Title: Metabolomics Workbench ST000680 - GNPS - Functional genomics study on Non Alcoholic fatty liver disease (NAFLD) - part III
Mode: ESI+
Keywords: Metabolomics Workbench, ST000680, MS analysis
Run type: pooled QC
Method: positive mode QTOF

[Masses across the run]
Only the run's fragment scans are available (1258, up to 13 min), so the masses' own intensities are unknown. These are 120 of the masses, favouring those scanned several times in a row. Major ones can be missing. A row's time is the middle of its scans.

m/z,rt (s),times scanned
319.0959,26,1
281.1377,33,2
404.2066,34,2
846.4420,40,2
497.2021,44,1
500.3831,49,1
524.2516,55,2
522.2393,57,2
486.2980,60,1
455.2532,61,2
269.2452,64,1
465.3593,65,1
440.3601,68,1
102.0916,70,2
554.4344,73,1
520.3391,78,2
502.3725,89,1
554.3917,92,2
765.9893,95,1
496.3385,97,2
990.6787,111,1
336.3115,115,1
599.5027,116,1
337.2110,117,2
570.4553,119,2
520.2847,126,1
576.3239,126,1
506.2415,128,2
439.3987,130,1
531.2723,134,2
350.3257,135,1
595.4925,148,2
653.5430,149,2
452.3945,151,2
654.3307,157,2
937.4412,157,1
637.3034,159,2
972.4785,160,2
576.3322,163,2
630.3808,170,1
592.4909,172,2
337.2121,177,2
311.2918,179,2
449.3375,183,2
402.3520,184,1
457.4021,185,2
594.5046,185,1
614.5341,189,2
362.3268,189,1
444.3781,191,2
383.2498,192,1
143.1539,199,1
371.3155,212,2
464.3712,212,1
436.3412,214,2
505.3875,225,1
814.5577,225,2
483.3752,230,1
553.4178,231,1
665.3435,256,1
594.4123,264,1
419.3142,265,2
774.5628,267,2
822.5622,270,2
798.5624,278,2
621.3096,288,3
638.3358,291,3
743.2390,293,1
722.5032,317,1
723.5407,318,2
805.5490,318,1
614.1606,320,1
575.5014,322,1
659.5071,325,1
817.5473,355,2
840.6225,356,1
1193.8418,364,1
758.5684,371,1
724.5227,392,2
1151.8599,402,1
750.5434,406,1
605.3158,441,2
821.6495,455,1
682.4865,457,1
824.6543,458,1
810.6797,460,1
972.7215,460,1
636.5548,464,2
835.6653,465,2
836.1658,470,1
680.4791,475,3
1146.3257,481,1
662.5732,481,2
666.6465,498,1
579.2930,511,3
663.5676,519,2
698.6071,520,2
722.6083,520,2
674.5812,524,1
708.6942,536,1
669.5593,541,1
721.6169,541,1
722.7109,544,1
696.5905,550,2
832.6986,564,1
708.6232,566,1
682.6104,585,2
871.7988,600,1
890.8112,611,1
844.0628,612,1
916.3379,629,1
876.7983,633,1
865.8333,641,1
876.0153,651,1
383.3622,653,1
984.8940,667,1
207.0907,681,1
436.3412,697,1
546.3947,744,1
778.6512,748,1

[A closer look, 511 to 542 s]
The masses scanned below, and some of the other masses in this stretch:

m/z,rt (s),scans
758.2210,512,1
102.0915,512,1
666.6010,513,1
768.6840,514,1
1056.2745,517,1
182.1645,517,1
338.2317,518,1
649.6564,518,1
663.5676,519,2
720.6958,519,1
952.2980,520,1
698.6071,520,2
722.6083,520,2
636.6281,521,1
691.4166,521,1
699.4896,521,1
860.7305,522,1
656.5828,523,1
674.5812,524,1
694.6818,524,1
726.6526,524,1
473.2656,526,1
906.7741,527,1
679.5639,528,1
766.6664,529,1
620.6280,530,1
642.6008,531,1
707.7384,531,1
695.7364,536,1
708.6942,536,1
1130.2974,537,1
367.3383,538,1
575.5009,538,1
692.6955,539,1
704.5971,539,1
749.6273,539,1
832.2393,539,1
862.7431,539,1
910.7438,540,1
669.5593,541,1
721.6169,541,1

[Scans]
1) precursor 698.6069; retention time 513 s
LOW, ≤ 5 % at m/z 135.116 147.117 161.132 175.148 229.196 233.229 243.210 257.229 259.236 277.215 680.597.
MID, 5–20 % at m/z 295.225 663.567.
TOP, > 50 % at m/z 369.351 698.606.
Likely formula C45H76O4 ([M+NH4]+, ion C45H80NO4+). (p = 0.99). Likely class: Steroids and steroid derivatives.
Annotated peaks: 295.225 = C18H31O3+ | 369.351 = C27H45+ | 663.567 = C45H75O3+ loss of H2O + NH3 | 698.606 = C45H80NO4+ precursor

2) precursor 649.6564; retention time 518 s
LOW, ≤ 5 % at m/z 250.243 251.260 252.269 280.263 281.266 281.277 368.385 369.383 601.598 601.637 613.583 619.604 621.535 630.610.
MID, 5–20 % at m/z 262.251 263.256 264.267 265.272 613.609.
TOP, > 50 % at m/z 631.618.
Best ion formula, uncertain: C42H85N2O2+. This ion alone may not settle the call. Some main peaks are unassigned, so the spectrum may be mixed.

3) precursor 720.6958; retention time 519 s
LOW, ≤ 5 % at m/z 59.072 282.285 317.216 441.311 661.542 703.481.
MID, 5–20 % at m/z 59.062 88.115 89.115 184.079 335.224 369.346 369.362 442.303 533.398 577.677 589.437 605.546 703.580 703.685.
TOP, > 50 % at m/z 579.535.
Best ion formula, uncertain: C48H91NNaO+. This scan alone may not settle the call.

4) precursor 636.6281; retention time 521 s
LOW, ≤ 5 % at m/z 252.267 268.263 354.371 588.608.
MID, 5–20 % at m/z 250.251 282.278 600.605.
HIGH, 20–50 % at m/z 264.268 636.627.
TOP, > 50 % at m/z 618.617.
Fragments are those of a ceramide. Mass fits Cer 18:1;O2/23:0, C41H81NO3, as [M+H]+.
Annotated peaks: 264.268 = C18H34N+ | 282.278 = C18H36NO+ | 600.605 = C41H78NO+ loss of 2 H2O | 618.617 = C41H80NO2+ loss of H2O | 636.627 = C41H82NO3+ precursor

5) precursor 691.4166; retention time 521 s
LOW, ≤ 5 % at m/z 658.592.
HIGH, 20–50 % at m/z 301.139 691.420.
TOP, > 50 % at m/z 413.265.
Best ion formula, uncertain: C40H60NaO8+. (p = 0.83).
Annotated peaks: 301.139 = C16H22NaO4+ | 413.265 = C24H38NaO4+ | 691.420 = C40H60NaO8+ precursor

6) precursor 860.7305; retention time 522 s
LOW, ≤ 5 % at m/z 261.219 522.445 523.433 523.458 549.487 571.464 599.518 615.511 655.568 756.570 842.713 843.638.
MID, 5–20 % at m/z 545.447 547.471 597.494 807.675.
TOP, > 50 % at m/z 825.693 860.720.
Likely formula C53H94O7 ([M+NH4]+, ion C53H98NO7+). (p = 0.95).
Annotated peaks: 547.471 = C35H63O4+ | 825.693 = C53H93O6+ loss of H2O + NH3

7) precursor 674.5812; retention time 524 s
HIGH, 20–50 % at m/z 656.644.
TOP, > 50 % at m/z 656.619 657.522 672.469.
Elutes with scan 4, and together they fit one molecule, C41H81NO3, as [M+H]+ there and [M+K]+ here. That would make the ion C41H81KNO3+.

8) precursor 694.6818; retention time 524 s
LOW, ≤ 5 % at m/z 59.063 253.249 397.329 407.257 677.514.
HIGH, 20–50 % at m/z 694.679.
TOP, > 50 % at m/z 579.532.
Reads as inorganic or metal-containing ion. (p = 0.80)

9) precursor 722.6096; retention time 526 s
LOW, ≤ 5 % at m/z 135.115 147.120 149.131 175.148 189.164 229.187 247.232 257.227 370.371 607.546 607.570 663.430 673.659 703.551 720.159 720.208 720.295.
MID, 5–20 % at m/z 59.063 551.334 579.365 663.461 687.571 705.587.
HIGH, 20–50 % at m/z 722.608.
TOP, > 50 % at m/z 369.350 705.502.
Likely the lipid CE 20:4;O2 (C47H76O4, [M+NH4]+). This scan alone may not settle the call. (p = 0.78).
Annotated peaks: 369.350 = C27H45+ | 687.571 = C47H75O3+ loss of H2O + NH3 | 722.608 = C47H80NO4+ precursor

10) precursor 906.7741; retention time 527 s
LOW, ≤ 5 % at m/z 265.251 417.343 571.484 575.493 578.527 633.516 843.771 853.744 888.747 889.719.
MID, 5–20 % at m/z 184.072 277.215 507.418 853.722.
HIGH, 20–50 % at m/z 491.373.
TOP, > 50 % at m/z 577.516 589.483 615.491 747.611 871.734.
Best ion formula, uncertain: C55H104NO8+.
Annotated peaks: 277.215 = C18H29O2+ | 491.373 = C30H51O5+ | 577.516 = C37H69O4+ | 589.483 = C37H65O5+ | 747.611 = C46H83O7+ loss of C9H21NO | 853.722 = C55H97O6+ loss of 2 H2O + NH3 | 871.734 = C55H99O7+ loss of H2O + NH3

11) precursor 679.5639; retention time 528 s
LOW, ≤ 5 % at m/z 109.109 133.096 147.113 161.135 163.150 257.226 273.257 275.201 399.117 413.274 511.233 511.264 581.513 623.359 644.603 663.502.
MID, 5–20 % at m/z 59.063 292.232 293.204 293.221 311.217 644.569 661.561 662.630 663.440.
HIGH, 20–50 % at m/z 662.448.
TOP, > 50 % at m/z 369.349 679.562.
Best ion formula, uncertain: C45H75O4+. (p = 0.85). Likely class: Steroids and steroid derivatives.
Annotated peaks: 369.349 = C27H45+ | 679.562 = C45H75O4+ precursor

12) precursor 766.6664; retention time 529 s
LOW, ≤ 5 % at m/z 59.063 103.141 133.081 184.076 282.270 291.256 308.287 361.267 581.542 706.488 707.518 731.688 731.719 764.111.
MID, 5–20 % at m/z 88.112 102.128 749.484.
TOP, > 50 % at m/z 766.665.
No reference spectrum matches. No formula scored well. Fragments with one fitting formula: 102.128 C6H16N+, 88.112 C5H14N+.

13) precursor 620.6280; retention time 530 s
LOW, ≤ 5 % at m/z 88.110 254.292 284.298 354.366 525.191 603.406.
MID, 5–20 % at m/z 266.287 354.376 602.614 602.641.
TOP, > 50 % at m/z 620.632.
Best ion formula, uncertain: C41H82NO2+. This scan alone may not settle the call.

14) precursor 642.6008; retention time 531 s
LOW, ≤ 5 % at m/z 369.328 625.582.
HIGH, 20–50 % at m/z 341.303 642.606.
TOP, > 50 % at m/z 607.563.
Best ion formula, uncertain: C39H80NO5+.
Annotated peaks: 341.303 = C21H41O3+ | 607.563 = C39H75O4+ loss of H2O + NH3 | 642.606 = C39H80NO5+ precursor

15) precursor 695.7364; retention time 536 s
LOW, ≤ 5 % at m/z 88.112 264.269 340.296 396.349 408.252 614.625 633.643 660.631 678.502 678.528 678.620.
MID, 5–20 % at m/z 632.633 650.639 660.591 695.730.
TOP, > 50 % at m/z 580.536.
Reads as inorganic or metal-containing ion. (p = 0.80)

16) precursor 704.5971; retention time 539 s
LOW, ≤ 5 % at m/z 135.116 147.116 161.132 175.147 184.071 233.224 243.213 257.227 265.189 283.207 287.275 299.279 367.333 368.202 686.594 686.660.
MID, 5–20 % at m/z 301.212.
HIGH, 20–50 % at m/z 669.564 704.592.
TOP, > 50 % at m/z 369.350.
Lipid CE 20:5;O (C47H74O3, [M+NH4]+); chains and positions are not fixed. (p = 0.94).
Annotated peaks: 369.350 = C27H45+ | 704.592 = C47H78NO3+ precursor

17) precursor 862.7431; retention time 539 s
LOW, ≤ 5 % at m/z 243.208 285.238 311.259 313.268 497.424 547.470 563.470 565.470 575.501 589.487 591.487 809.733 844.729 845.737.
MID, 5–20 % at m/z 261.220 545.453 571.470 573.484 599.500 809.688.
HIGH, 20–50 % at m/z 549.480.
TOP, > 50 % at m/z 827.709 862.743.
Likely formula C53H96O7 ([M+NH4]+, ion C53H100NO7+). (p = 0.94).
Annotated peaks: 261.220 = C18H29O+ | 545.453 = C35H61O4+ | 573.484 = C37H65O4+ | 827.709 = C53H95O6+ loss of H2O + NH3 | 862.743 = C53H100NO7+ precursor

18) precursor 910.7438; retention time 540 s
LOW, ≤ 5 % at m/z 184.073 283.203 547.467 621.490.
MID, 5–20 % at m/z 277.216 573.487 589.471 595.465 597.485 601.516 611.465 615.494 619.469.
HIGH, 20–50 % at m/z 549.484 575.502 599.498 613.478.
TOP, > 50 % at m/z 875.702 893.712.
Ion formula C55H101NNaO7+; adduct and structure open. This ion alone may not settle the call.

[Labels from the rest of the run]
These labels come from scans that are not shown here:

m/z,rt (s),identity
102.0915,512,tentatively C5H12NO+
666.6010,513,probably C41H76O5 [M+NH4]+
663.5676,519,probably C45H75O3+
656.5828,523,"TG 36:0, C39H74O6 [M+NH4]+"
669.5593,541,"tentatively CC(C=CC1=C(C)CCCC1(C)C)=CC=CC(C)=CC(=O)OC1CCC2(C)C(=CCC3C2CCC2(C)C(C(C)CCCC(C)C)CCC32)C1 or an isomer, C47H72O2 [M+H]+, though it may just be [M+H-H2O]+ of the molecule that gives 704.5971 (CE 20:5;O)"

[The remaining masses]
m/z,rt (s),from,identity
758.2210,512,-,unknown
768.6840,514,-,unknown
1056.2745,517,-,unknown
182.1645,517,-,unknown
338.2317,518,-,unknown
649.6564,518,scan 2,tentatively C42H85N2O2+ (the spectrum may be mixed)
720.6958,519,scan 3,tentatively C48H91NNaO+
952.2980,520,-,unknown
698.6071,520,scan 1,probably C45H76O4 [M+NH4]+
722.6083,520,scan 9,"likely CE 20:4;O2, C47H76O4 [M+NH4]+"
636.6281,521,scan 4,"Cer 18:1;O2/23:0, C41H81NO3 [M+H]+"
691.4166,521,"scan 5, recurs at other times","tentatively C40H60NaO8+ (perhaps background, or a peak's tail)"
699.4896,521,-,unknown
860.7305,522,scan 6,probably C53H94O7 [M+NH4]+
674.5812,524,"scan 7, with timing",probably [M+K]+ of the molecule that gives 636.6281 (Cer 18:1;O2/23:0)
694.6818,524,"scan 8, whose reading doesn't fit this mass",unknown
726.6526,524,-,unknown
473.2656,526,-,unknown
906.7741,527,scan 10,tentatively C55H104NO8+
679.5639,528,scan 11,tentatively C45H75O4+
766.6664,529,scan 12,unknown
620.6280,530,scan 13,tentatively C41H82NO2+
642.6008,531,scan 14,tentatively C39H80NO5+
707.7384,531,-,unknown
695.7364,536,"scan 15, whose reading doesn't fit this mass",unknown
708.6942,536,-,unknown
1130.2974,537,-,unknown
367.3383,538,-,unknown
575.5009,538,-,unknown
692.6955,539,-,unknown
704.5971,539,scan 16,"CE 20:5;O, C47H74O3 [M+NH4]+"
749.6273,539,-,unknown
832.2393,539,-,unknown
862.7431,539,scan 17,probably C53H96O7 [M+NH4]+
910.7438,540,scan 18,probably C55H101NNaO7+
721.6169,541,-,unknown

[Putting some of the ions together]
- At 521 s, 2 masses probably come from one molecule, Cer 18:1;O2/23:0 (C41H81NO3): 636.6281 [M+H]+ and 674.5812 [M+K]+.